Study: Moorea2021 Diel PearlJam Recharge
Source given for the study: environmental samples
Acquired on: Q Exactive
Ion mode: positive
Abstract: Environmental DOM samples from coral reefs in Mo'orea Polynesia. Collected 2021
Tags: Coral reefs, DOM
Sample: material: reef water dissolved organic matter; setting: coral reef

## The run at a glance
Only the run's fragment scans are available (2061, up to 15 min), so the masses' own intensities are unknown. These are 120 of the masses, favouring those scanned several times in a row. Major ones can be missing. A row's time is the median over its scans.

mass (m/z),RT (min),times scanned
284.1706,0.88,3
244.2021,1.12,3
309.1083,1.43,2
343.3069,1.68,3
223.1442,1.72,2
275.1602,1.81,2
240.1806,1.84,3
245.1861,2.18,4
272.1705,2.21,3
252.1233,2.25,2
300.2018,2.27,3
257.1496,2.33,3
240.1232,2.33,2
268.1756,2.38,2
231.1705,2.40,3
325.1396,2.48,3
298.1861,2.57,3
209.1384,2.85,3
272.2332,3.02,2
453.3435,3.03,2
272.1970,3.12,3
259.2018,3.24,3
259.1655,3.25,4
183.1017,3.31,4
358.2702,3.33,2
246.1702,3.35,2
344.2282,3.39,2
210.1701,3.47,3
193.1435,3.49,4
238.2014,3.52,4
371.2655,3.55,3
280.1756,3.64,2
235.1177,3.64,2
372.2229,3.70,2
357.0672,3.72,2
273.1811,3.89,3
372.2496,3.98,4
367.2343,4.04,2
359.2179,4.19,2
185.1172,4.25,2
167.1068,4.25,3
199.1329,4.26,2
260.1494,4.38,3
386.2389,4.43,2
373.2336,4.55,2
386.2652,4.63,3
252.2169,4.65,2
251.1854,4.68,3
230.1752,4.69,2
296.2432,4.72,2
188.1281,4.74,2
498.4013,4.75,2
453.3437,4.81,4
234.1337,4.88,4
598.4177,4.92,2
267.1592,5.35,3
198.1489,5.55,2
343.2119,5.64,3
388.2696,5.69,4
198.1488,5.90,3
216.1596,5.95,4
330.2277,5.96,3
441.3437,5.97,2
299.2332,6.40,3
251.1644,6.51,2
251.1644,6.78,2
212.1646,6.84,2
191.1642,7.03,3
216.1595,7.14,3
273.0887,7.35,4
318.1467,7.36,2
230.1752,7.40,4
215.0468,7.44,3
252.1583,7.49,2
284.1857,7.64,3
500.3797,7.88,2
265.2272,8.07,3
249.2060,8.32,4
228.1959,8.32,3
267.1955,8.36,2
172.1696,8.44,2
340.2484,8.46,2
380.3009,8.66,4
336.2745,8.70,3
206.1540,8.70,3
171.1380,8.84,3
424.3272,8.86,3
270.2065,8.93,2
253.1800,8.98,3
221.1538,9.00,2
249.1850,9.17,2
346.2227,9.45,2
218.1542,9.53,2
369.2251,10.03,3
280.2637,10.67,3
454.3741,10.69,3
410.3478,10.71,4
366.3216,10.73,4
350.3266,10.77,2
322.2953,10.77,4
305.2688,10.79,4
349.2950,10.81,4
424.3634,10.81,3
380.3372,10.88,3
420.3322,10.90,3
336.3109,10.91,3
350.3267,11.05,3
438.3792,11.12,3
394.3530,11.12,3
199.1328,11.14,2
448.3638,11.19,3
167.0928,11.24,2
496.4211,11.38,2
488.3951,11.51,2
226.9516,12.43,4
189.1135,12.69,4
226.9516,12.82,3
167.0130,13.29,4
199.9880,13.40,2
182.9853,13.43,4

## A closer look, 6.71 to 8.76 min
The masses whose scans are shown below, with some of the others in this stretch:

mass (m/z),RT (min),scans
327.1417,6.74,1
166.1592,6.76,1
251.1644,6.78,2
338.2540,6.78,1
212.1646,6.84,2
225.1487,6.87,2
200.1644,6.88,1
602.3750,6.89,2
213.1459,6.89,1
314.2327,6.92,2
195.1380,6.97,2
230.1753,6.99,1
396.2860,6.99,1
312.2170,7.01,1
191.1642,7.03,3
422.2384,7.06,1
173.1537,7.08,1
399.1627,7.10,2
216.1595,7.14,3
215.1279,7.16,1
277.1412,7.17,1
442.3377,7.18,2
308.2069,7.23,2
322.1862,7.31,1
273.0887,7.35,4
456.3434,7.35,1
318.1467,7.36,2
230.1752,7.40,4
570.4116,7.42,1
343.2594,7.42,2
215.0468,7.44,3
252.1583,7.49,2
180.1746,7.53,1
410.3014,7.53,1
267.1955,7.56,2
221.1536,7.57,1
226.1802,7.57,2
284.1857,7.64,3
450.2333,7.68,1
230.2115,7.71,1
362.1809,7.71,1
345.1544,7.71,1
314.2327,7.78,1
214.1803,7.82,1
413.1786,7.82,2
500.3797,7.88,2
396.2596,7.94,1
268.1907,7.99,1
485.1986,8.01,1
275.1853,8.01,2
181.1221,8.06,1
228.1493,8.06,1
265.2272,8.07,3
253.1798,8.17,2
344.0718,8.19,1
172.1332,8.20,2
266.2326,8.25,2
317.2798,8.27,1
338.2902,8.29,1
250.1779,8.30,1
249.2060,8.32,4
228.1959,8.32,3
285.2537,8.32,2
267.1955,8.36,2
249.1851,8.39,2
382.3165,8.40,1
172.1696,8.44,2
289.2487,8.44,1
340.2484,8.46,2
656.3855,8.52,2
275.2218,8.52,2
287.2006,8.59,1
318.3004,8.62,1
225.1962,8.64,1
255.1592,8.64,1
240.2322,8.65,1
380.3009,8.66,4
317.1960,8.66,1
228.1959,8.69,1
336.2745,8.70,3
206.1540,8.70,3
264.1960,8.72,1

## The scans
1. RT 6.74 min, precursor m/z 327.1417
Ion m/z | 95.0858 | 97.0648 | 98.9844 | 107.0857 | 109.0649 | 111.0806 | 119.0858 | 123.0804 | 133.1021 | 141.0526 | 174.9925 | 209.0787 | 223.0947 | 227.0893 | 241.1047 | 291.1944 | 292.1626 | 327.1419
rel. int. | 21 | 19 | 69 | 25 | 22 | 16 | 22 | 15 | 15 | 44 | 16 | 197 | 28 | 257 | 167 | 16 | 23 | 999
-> C14H24NaO7+; most likely C14H24O7 as [M+Na]+. No structure assigned.
Peak assignments:
  95.0858 C7H11+
  97.0648 C6H9O+
  107.0857 C8H11+
  109.0649 C7H9O+
  111.0806 C7H11O+
  119.0858 C9H11+
  123.0804 C8H11O+
  133.1021 C10H13+
  141.0526 C5H10NaO3+
  209.0787 C9H14NaO4+
  223.0947 C10H16NaO4+
  227.0893 C9H16NaO5+
  241.1047 C10H18NaO5+ (C4H6O2 lost)
  327.1419 C14H24NaO7+ precursor

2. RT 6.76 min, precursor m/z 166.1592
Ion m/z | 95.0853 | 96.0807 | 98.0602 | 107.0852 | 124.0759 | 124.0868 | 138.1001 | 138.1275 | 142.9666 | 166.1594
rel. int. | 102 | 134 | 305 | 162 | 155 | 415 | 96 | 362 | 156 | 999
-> Composition C11H20N+; not identified further. This ion alone may not settle the call.

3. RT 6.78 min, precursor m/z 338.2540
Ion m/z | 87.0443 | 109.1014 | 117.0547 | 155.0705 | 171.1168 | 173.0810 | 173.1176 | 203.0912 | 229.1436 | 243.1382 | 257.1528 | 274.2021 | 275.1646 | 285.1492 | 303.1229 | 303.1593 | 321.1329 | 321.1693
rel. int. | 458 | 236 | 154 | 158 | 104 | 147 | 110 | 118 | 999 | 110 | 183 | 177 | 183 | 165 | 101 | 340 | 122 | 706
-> Low-mass fragments fit 117.0547 C5H9O3+, 109.1014 C8H13+, 87.0443 C4H7O2+. No formula scored well. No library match.

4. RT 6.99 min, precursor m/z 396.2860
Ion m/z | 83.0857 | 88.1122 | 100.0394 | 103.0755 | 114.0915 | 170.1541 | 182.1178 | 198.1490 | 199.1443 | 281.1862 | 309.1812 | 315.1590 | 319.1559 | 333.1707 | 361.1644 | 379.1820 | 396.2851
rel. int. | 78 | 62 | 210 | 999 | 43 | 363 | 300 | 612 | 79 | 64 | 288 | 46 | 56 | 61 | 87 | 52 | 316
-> Level 4: C21H37N3O4 | [M+H]+.
Peak assignments:
  83.0857 C6H11+
  88.1122 C5H14N+
  100.0394 C4H6NO2+
  103.0755 C5H11O2+
  114.0915 C6H12NO+
  170.1541 C10H20NO+
  182.1178 C10H16NO2+
  198.1490 C11H20NO2+
  199.1443 C10H19N2O2+
  281.1862 C15H25N2O3+
  309.1812 C16H25N2O4+ (C5H13N lost)
  396.2851 C21H38N3O4+ precursor

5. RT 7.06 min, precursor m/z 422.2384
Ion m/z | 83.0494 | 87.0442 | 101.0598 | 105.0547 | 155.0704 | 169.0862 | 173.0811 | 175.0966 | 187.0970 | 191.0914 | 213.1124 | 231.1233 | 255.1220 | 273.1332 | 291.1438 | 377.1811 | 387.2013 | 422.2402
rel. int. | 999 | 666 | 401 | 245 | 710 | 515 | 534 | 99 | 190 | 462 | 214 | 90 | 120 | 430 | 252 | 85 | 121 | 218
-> C19H36NO9+; most likely C19H32O9 as [M+NH4]+. No structure assigned.
Peak assignments:
  83.0494 C5H7O+
  87.0442 C4H7O2+
  101.0598 C5H9O2+
  105.0547 C4H9O3+
  155.0704 C8H11O3+
  169.0862 C9H13O3+
  173.0811 C8H13O4+
  175.0966 C8H15O4+
  187.0970 C9H15O4+
  191.0914 C8H15O5+
  213.1124 C11H17O4+
  231.1233 C11H19O5+
  273.1332 C13H21O6+
  291.1438 C13H23O7+
  377.1811 C17H29O9+ (C2H7N lost)
  387.2013 C19H31O8+ (H2O + NH3 lost)
  422.2402 C19H36NO9+ precursor

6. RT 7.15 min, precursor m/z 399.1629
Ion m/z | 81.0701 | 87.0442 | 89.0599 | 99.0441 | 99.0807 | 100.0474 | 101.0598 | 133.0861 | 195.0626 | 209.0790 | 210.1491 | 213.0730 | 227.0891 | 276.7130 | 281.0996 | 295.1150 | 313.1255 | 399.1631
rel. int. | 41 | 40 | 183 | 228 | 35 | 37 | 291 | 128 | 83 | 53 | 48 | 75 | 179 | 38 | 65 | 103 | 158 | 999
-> C17H28NaO9+; most likely C17H28O9 as [M+Na]+. No structure assigned. This ion alone may not settle the call.
Peak assignments:
  81.0701 C6H9+
  87.0442 C4H7O2+
  89.0599 C4H9O2+
  99.0441 C5H7O2+
  99.0807 C6H11O+
  101.0598 C5H9O2+
  133.0861 C6H13O3+
  195.0626 C8H12NaO4+
  209.0790 C9H14NaO4+
  213.0730 C8H14NaO5+
  227.0891 C9H16NaO5+
  281.0996 C12H18NaO6+
  295.1150 C13H20NaO6+
  313.1255 C13H22NaO7+ (C4H6O2 lost)
  399.1631 C17H28NaO9+ precursor

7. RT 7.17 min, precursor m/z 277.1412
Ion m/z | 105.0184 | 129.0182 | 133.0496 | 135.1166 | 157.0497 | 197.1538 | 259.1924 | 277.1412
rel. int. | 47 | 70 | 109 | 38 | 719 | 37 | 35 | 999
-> Composition C14H22NaO4+; not identified further. This ion alone may not settle the call.
Peak assignments:
  105.0184 C3H5O4+
  129.0182 C5H5O4+
  133.0496 C5H9O4+
  135.1166 C10H15+
  157.0497 C7H9O4+
  197.1538 C12H21O2+ (C2HNaO2 lost)
  277.1412 C14H22NaO4+ precursor

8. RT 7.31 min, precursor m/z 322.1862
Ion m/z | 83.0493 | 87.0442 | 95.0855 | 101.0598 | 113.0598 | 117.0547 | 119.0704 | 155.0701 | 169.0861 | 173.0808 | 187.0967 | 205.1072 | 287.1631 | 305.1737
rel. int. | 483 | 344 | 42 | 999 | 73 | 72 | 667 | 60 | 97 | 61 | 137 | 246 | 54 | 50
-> C14H28NO7+; most likely C14H24O7 as [M+NH4]+. No structure assigned.
Structure candidates for C14H24O7 [M+NH4]+, most likely first:
  COC(=O)CC(C)OC(=O)CC(C)OC(=O)CC(C)OC, p=13%
  something else, p=87%
Peak assignments:
  83.0493 C5H7O+
  87.0442 C4H7O2+
  95.0855 C7H11+
  101.0598 C5H9O2+
  113.0598 C6H9O2+
  117.0547 C5H9O3+
  119.0704 C5H11O3+
  155.0701 C8H11O3+
  169.0861 C9H13O3+
  173.0808 C8H13O4+
  187.0967 C9H15O4+
  205.1072 C9H17O5+

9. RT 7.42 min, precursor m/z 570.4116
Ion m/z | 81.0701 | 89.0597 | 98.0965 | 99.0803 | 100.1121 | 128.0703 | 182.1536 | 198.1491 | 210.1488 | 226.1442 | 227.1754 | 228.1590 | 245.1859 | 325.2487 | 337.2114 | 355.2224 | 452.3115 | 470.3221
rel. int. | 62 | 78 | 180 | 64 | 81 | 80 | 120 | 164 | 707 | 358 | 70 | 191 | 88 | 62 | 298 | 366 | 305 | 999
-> Composition C30H56N3O7+; not identified further.
Peak assignments:
  81.0701 C6H9+
  98.0965 C6H12N+
  99.0803 C6H11O+
  100.1121 C6H14N+
  128.0703 C6H10NO2+
  182.1536 C11H20NO+
  198.1491 C11H20NO2+
  210.1488 C12H20NO2+
  226.1442 C12H20NO3+
  227.1754 C12H23N2O2+
  228.1590 C12H22NO3+
  245.1859 C12H25N2O3+
  325.2487 C18H33N2O3+
  355.2224 C18H31N2O5+
  452.3115 C24H42N3O5+
  470.3221 C24H44N3O6+

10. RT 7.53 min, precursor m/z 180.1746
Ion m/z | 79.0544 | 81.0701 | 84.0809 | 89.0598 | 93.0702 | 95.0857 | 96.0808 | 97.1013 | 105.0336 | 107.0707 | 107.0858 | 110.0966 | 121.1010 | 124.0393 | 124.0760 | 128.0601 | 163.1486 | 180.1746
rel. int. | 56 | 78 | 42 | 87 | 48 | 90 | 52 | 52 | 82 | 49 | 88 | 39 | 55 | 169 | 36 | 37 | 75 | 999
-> Composition C12H22N+; not identified further. Possibly formed in the source.
Peak assignments:
  79.0544 C6H7+
  81.0701 C6H9+ (C6H13N lost)
  84.0809 C5H10N+ (C7H12 lost)
  93.0702 C7H9+ (C5H13N lost)
  95.0857 C7H11+ (C5H11N lost)
  96.0808 C6H10N+ (C6H12 lost)
  97.1013 C7H13+ (C5H9N lost)
  107.0858 C8H11+ (C4H11N lost)
  110.0966 C7H12N+ (C5H10 lost)
  121.1010 C9H13+ (C3H9N lost)
  163.1486 C12H19+ (NH3 lost)
  180.1746 C12H22N+ precursor

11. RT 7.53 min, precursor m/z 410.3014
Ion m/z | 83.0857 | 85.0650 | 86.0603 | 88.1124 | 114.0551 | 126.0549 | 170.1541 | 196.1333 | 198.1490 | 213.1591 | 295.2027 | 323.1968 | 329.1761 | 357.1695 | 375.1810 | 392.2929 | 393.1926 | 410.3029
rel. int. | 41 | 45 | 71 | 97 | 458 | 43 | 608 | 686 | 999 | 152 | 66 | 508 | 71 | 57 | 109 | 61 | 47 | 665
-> C22H40N3O4+; most likely C22H39N3O4 as [M+H]+. No structure assigned.
Peak assignments:
  83.0857 C6H11+
  85.0650 C5H9O+
  86.0603 C4H8NO+
  88.1124 C5H14N+
  114.0551 C5H8NO2+
  126.0549 C6H8NO2+
  170.1541 C10H20NO+
  196.1333 C11H18NO2+
  198.1490 C11H20NO2+
  213.1591 C11H21N2O2+
  295.2027 C16H27N2O3+
  323.1968 C17H27N2O4+ (C5H13N lost)
  410.3029 C22H40N3O4+ precursor

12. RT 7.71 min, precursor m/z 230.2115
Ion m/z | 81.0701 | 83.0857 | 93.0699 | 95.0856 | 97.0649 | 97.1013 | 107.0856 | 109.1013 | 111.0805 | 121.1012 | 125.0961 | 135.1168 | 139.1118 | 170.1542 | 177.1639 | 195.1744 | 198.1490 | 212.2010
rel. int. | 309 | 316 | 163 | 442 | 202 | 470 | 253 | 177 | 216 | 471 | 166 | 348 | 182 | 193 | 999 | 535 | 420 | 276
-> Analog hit: delta-Tridecalactone | CCCCCCCCC1CCCC(=O)O1 | [M+H]+ | delta +17.0265 | +H3N. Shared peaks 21, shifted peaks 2. Ion formula C13H28NO2+. The formula is firmer than the structure.
Peak assignments:
  81.0701 C6H9+
  83.0857 C6H11+
  93.0699 C7H9+
  95.0856 C7H11+
  97.1013 C7H13+
  107.0856 C8H11+
  109.1013 C8H13+
  121.1012 C9H13+
  125.0961 C8H13O+
  135.1168 C10H15+
  170.1542 C10H20NO+ (C3H8O lost)
  177.1639 C13H21+ (2 H2O + NH3 lost)
  195.1744 C13H23O+ (H2O + NH3 lost)
  212.2010 C13H26NO+ (H2O lost)

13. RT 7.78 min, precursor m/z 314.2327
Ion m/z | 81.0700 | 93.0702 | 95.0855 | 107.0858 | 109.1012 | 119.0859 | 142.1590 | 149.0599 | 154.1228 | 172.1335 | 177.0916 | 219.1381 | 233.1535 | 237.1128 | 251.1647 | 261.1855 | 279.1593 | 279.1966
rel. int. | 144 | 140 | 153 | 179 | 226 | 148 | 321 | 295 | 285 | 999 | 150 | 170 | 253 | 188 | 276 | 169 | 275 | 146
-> Tentative composition C17H32NO4+.
Peak assignments:
  81.0700 C6H9+
  93.0702 C7H9+
  95.0855 C7H11+
  107.0858 C8H11+
  109.1012 C8H13+
  119.0859 C9H11+
  142.1590 C9H20N+
  149.0599 C9H9O2+
  154.1228 C9H16NO+
  172.1335 C9H18NO2+
  219.1381 C14H19O2+
  233.1535 C15H21O2+
  251.1647 C15H23O3+
  261.1855 C17H25O2+ (2 H2O + NH3 lost)
  279.1966 C17H27O3+ (H2O + NH3 lost)

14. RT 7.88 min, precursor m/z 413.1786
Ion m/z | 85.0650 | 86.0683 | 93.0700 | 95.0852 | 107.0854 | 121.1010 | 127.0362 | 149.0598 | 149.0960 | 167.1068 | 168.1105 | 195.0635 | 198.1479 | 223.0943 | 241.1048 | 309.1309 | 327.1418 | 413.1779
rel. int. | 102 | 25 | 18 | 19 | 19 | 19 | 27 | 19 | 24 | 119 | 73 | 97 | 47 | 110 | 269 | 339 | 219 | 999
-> Tentative composition C18H30NaO9+.
Peak assignments:
  85.0650 C5H9O+
  93.0700 C7H9+
  95.0852 C7H11+
  107.0854 C8H11+
  121.1010 C9H13+
  127.0362 C4H8NaO3+
  149.0598 C9H9O2+
  149.0960 C10H13O+
  167.1068 C10H15O2+
  195.0635 C8H12NaO4+
  223.0943 C10H16NaO4+
  241.1048 C10H18NaO5+
  309.1309 C14H22NaO6+
  327.1418 C14H24NaO7+ (C4H6O2 lost)
  413.1779 C18H30NaO9+ precursor

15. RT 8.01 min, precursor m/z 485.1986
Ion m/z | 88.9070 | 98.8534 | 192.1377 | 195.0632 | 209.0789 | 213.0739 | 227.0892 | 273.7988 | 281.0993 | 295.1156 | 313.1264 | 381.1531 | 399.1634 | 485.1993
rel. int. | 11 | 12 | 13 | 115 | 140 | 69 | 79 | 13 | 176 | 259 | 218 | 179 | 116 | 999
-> C21H34NaO11+; most likely C21H34O11 as [M+Na]+. No structure assigned.
Structure candidates for C21H34O11 [M+Na]+, most likely first:
  COC(=O)CC(C)OC(=O)CC(C)OC(=O)CC(C)OC(=O)CC(C)OC(=O)CC(C)O (in silico), p=20%
  something else, p=80%
Peak assignments:
  195.0632 C8H12NaO4+
  209.0789 C9H14NaO4+
  213.0739 C8H14NaO5+
  227.0892 C9H16NaO5+
  281.0993 C12H18NaO6+
  295.1156 C13H20NaO6+
  313.1264 C13H22NaO7+
  381.1531 C17H26NaO8+
  399.1634 C17H28NaO9+ (C4H6O2 lost)
  485.1993 C21H34NaO11+ precursor

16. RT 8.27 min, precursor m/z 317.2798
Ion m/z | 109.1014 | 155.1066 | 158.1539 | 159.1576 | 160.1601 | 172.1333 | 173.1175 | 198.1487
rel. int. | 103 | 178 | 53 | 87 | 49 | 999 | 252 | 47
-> Composition C17H37N2O3+; not identified further. This scan alone may not settle the call.
Peak assignments:
  109.1014 C8H13+
  155.1066 C9H15O2+
  158.1539 C9H20NO+
  172.1333 C9H18NO2+
  173.1175 C9H17O3+

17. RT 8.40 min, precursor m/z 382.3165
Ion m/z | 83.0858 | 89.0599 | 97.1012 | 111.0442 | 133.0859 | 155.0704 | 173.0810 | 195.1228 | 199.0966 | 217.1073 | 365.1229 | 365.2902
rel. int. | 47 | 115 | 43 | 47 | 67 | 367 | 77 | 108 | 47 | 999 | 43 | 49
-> Low-mass fragments fit 173.0810 C8H13O4+, 155.0704 C8H11O3+, 133.0859 C6H13O3+, 89.0599 C4H9O2+. No formula scored well. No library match.

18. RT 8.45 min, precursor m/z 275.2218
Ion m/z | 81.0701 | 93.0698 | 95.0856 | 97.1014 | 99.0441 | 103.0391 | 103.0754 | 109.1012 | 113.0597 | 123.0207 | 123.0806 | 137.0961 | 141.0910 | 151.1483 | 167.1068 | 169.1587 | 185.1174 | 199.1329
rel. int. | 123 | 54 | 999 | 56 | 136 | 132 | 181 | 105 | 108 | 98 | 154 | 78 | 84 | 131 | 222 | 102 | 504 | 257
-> C15H31O4+; most likely C15H30O4 as [M+H]+. No structure assigned.
Peak assignments:
  81.0701 C6H9+
  93.0698 C7H9+
  95.0856 C7H11+
  97.1014 C7H13+
  99.0441 C5H7O2+
  103.0391 C4H7O3+
  103.0754 C5H11O2+
  109.1012 C8H13+
  113.0597 C6H9O2+
  123.0806 C8H11O+
  137.0961 C9H13O+
  141.0910 C8H13O2+
  151.1483 C11H19+
  169.1587 C11H21O+

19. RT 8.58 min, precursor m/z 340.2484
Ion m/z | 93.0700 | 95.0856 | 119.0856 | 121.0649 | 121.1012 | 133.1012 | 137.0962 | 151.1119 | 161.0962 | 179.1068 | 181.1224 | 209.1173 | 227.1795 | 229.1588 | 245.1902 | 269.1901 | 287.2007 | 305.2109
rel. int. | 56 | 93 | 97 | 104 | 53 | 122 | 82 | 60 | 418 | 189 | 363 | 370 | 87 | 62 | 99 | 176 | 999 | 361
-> Composition C19H34NO4+; not identified further.
Peak assignments:
  93.0700 C7H9+
  95.0856 C7H11+
  119.0856 C9H11+
  121.0649 C8H9O+
  121.1012 C9H13+
  133.1012 C10H13+
  137.0962 C9H13O+
  151.1119 C10H15O+
  161.0962 C11H13O+
  179.1068 C11H15O2+
  181.1224 C11H17O2+
  209.1173 C12H17O3+
  227.1795 C17H23+
  229.1588 C16H21O+
  245.1902 C17H25O+
  269.1901 C19H25O+
  287.2007 C19H27O2+ (2 H2O + NH3 lost)
  305.2109 C19H29O3+ (H2O + NH3 lost)

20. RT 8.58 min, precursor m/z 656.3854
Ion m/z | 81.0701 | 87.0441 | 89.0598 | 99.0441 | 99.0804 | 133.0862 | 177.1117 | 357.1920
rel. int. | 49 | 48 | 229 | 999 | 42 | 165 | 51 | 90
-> C30H58NO14+; most likely C30H54O14 as [M+NH4]+. No structure assigned. Class: Carboxylic acids and derivatives.
Peak assignments:
  81.0701 C6H9+
  87.0441 C4H7O2+
  89.0598 C4H9O2+
  99.0441 C5H7O2+
  99.0804 C6H11O+
  133.0862 C6H13O3+
  177.1117 C8H17O4+
  357.1920 C18H29O7+

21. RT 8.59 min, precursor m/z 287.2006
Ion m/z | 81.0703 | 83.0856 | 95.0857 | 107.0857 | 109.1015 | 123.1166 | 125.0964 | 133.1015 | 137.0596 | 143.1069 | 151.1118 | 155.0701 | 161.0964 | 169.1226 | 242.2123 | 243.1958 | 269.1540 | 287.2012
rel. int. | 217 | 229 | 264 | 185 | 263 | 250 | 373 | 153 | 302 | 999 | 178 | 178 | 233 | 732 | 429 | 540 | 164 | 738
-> Composition C19H27O2+; not identified further.
Peak assignments:
  81.0703 C6H9+
  83.0856 C6H11+
  95.0857 C7H11+
  107.0857 C8H11+
  109.1015 C8H13+
  123.1166 C9H15+
  125.0964 C8H13O+
  133.1015 C10H13+
  137.0596 C8H9O2+
  143.1069 C8H15O2+
  151.1118 C10H15O+
  161.0964 C11H13O+
  169.1226 C10H17O2+
  287.2012 C19H27O2+ precursor

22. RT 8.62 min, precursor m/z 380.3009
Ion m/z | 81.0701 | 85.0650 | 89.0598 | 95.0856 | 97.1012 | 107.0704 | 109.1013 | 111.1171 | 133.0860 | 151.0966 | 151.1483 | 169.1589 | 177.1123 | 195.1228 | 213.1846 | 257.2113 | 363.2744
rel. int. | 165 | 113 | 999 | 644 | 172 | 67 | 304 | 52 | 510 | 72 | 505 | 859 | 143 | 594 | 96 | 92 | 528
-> C19H42NO6+; most likely C19H38O6 as [M+NH4]+. No structure assigned.
Peak assignments:
  81.0701 C6H9+
  85.0650 C5H9O+
  89.0598 C4H9O2+
  95.0856 C7H11+
  97.1012 C7H13+
  107.0704 C4H11O3+
  109.1013 C8H13+
  111.1171 C8H15+
  133.0860 C6H13O3+
  151.0966 C6H15O4+
  151.1483 C11H19+
  169.1589 C11H21O+
  177.1123 C8H17O4+
  195.1228 C8H19O5+
  363.2744 C19H39O6+ (NH3 lost)

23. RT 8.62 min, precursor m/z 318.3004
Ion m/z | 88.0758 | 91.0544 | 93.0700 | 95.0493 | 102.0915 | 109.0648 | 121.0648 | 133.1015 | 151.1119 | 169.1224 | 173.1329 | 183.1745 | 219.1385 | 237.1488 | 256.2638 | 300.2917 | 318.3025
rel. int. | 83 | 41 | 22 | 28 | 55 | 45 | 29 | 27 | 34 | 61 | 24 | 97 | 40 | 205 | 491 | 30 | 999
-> Composition C18H40NO3+; not identified further.
Peak assignments:
  91.0544 C7H7+
  93.0700 C7H9+
  95.0493 C6H7O+
  109.0648 C7H9O+
  133.1015 C10H13+
  151.1119 C10H15O+
  169.1224 C10H17O2+
  256.2638 C16H34NO+ (C2H6O2 lost)
  318.3025 C18H40NO3+ precursor

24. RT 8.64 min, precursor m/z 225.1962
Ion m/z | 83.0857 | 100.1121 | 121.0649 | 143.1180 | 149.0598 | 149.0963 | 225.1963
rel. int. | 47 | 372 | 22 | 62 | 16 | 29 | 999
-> Best structure, with high confidence: Dicyclohexylurea, O=C(NC1CCCCC1)NC1CCCCC1 (C13H24N2O, [M+H]+).
Structure candidates for C13H24N2O [M+H]+, most likely first:
  Dicyclohexylurea, O=C(NC1CCCCC1)NC1CCCCC1, p=94%
  something else, p=6%
Peak assignments:
  83.0857 C6H11+ (*C1CCCCC1)
  100.1121 C6H14N+ (*NC1CCCCC1)
  121.0649 C8H9O+
  143.1180 C7H15N2O+ (*NC(=O)NC1CCCCC1)
  225.1963 C13H25N2O+ precursor

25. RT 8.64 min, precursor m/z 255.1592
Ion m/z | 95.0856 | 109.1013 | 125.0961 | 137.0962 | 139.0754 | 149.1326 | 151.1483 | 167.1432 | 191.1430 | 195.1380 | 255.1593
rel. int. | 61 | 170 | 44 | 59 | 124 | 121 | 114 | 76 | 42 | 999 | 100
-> Composition C14H23O4+; not identified further.
Peak assignments:
  95.0856 C7H11+
  109.1013 C8H13+
  125.0961 C8H13O+
  137.0962 C9H13O+
  139.0754 C8H11O2+
  149.1326 C11H17+
  151.1483 C11H19+
  167.1432 C11H19O+ (C3H4O3 lost)
  191.1430 C13H19O+ (CH2O2 + H2O lost)
  195.1380 C12H19O2+ (C2H4O2 lost)
  255.1593 C14H23O4+ precursor

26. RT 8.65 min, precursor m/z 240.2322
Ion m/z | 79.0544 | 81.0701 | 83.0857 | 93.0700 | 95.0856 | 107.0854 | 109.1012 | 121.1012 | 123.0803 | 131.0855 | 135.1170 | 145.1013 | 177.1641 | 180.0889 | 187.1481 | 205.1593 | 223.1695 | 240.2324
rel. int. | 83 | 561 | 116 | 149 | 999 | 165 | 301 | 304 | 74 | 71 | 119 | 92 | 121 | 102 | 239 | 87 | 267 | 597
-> Composition C15H30NO+; not identified further.
Peak assignments:
  79.0544 C6H7+
  81.0701 C6H9+
  83.0857 C6H11+
  93.0700 C7H9+
  95.0856 C7H11+
  107.0854 C8H11+
  109.1012 C8H13+
  121.1012 C9H13+
  123.0803 C8H11O+
  177.1641 C13H21+
  240.2324 C15H30NO+ precursor

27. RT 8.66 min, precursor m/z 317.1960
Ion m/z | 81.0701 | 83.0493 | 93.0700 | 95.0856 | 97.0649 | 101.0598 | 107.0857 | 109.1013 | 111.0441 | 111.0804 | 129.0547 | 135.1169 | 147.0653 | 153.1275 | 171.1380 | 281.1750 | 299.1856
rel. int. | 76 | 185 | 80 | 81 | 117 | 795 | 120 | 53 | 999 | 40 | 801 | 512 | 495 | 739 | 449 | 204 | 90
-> C16H29O6+; most likely C16H28O6 as [M+H]+. No structure assigned.
Peak assignments:
  81.0701 C6H9+
  83.0493 C5H7O+
  93.0700 C7H9+
  95.0856 C7H11+
  97.0649 C6H9O+
  101.0598 C5H9O2+
  107.0857 C8H11+
  109.1013 C8H13+
  111.0441 C6H7O2+
  111.0804 C7H11O+
  129.0547 C6H9O3+
  135.1169 C10H15+
  147.0653 C6H11O4+
  153.1275 C10H17O+
  171.1380 C10H19O2+
  281.1750 C16H25O4+ (2 H2O lost)
  299.1856 C16H27O5+ (H2O lost)

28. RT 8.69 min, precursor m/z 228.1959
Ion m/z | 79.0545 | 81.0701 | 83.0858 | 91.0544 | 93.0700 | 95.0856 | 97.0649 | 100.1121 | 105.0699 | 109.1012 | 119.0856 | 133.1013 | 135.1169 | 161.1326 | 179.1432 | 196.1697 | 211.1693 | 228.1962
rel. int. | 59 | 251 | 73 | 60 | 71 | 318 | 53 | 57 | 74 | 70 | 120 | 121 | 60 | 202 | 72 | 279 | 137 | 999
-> Composition C13H26NO2+; not identified further.
Peak assignments:
  79.0545 C6H7+
  81.0701 C6H9+
  83.0858 C6H11+
  91.0544 C7H7+
  93.0700 C7H9+
  95.0856 C7H11+
  97.0649 C6H9O+
  100.1121 C6H14N+
  105.0699 C8H9+
  109.1012 C8H13+
  119.0856 C9H11+
  133.1013 C10H13+
  135.1169 C10H15+
  161.1326 C12H17+
  179.1432 C12H19O+
  196.1697 C12H22NO+ (CH4O lost)
  211.1693 C13H23O2+ (NH3 lost)
  228.1962 C13H26NO2+ precursor

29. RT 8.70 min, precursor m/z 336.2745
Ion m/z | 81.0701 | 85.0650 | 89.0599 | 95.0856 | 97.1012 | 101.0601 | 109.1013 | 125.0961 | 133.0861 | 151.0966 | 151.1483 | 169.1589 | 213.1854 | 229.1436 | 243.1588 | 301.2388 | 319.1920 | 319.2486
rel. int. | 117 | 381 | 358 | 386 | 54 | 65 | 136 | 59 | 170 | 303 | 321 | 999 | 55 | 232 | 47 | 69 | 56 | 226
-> C17H38NO5+; most likely C17H34O5 as [M+NH4]+. No structure assigned.
Peak assignments:
  81.0701 C6H9+
  85.0650 C5H9O+
  95.0856 C7H11+
  97.1012 C7H13+
  101.0601 C5H9O2+
  109.1013 C8H13+
  125.0961 C8H13O+
  151.0966 C6H15O4+
  151.1483 C11H19+
  169.1589 C11H21O+
  319.2486 C17H35O5+ (NH3 lost)

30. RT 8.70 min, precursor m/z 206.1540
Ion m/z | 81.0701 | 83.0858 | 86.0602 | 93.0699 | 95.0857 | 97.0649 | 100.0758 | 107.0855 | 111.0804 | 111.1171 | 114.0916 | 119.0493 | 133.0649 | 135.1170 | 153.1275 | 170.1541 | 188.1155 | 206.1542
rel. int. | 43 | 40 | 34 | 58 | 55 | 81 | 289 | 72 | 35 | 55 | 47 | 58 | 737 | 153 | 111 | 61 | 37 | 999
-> Composition C13H20NO+; not identified further.
Peak assignments:
  81.0701 C6H9+
  83.0858 C6H11+
  86.0602 C4H8NO+
  93.0699 C7H9+
  95.0857 C7H11+
  97.0649 C6H9O+
  100.0758 C5H10NO+
  107.0855 C8H11+ (C5H9NO lost)
  111.0804 C7H11O+ (C6H9N lost)
  111.1171 C8H15+ (C5H5NO lost)
  114.0916 C6H12NO+ (C7H8 lost)
  119.0493 C8H7O+ (C5H13N lost)
  133.0649 C9H9O+ (C4H11N lost)
  135.1170 C10H15+ (C3H5NO lost)
  153.1275 C10H17O+ (C3H3N lost)
  206.1542 C13H20NO+ precursor

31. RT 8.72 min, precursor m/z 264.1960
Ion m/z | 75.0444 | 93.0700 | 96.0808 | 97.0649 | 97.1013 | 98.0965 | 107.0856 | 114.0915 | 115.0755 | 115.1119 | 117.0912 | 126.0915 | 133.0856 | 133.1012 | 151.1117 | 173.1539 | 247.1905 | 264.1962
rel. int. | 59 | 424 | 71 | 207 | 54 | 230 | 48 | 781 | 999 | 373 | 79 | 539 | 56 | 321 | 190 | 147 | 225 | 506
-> Composition C16H26NO2+; not identified further.
Peak assignments:
  75.0444 C3H7O2+
  93.0700 C7H9+
  96.0808 C6H10N+
  97.0649 C6H9O+
  97.1013 C7H13+
  98.0965 C6H12N+
  107.0856 C8H11+
  114.0915 C6H12NO+
  115.0755 C6H11O2+
  115.1119 C7H15O+
  117.0912 C6H13O2+
  126.0915 C7H12NO+
  133.1012 C10H13+
  151.1117 C10H15O+
  173.1539 C10H21O2+ (C6H5N lost)
  264.1962 C16H26NO2+ precursor

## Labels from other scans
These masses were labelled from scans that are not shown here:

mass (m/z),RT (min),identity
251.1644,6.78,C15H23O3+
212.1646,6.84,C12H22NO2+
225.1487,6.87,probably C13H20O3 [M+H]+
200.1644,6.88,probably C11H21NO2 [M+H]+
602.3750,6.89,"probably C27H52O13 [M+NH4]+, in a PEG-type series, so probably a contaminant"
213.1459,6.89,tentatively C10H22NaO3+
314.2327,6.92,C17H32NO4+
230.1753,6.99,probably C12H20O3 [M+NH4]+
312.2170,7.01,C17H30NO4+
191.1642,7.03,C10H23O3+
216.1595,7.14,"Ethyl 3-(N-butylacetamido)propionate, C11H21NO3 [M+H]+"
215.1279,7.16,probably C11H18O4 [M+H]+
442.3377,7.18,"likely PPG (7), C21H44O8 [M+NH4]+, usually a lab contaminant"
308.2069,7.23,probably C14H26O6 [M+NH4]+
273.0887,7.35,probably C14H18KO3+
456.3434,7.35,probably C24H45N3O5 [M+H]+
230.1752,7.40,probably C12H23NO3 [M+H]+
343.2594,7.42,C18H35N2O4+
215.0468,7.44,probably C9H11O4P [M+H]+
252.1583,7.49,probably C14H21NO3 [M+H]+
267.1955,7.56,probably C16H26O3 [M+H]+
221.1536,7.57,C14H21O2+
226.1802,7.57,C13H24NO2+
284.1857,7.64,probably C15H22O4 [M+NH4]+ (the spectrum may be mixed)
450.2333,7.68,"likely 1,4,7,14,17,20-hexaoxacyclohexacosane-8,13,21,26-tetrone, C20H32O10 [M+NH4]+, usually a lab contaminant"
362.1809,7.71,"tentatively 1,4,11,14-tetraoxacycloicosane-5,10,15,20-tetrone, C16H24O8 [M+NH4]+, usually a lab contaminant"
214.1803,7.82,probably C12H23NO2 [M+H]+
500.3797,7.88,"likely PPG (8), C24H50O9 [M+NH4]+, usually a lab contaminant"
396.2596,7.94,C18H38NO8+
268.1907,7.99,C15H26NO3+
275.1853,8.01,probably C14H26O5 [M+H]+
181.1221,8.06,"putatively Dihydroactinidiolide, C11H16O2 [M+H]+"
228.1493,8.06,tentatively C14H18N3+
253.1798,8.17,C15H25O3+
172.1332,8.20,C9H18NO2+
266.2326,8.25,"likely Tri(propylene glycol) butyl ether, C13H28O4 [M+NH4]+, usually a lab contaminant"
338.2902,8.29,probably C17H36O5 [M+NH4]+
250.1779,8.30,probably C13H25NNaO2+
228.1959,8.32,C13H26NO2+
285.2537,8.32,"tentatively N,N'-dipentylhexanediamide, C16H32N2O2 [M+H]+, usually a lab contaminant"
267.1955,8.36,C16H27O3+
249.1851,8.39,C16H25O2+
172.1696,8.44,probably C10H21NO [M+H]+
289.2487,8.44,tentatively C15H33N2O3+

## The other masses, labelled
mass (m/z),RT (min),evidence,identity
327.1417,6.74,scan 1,probably C14H24O7 [M+Na]+
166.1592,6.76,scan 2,probably C11H20N+
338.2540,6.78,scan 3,unassigned
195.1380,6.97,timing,probably [M+H-H2O]+ of the molecule that gives 230.1753 (C12H20O3)
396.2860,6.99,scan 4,probably C21H37N3O4 [M+H]+
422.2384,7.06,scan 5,probably C19H32O9 [M+NH4]+
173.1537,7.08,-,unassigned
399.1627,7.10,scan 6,probably C17H28O9 [M+Na]+
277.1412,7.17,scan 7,probably C14H22NaO4+
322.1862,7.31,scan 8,probably C14H24O7 [M+NH4]+
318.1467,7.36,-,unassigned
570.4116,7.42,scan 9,C30H56N3O7+
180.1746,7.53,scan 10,C12H22N+
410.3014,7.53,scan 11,probably C22H39N3O4 [M+H]+
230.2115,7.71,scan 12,C13H28NO2+
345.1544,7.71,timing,"probably [M+H]+ of the molecule that gives 362.1809 (C16H24O8), usually a lab contaminant"
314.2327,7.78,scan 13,tentatively C17H32NO4+
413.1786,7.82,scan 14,tentatively C18H30NaO9+
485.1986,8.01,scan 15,probably C21H34O11 [M+Na]+
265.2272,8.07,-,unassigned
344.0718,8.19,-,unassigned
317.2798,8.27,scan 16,probably C17H37N2O3+
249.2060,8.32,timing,"probably [M+H]+ of the molecule that gives 266.2326 (likely Tri(propylene glycol) butyl ether), usually a lab contaminant"
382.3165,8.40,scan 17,unassigned
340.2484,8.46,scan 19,C19H34NO4+
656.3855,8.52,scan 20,probably C30H54O14 [M+NH4]+
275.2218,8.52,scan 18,probably C15H30O4 [M+H]+
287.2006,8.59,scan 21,C19H27O2+
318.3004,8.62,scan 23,C18H40NO3+
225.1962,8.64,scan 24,"Dicyclohexylurea, C13H24N2O [M+H]+, usually a lab contaminant"
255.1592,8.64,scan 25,C14H23O4+
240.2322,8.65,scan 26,C15H30NO+
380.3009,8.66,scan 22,probably C19H38O6 [M+NH4]+
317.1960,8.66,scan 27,probably C16H28O6 [M+H]+
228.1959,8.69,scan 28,C13H26NO2+
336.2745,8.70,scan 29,probably C17H34O5 [M+NH4]+
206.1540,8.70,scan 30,C13H20NO+
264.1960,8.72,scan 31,C16H26NO2+

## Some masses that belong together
- At 6.99 min, 2 masses probably come from one molecule, C12H20O3: 230.1753 [M+NH4]+ and 195.1380 [M+H-H2O]+.
- At 7.71 min, 2 masses probably come from one molecule, tentatively 1,4,11,14-tetraoxacycloicosane-5,10,15,20-tetrone (C16H24O8), usually a lab contaminant: 362.1809 [M+NH4]+ and 345.1544 [M+H]+.
- At 8.25 min, 2 masses probably come from one molecule, likely Tri(propylene glycol) butyl ether (C13H28O4), usually a lab contaminant: 266.2326 [M+NH4]+ and 249.2060 [M+H]+.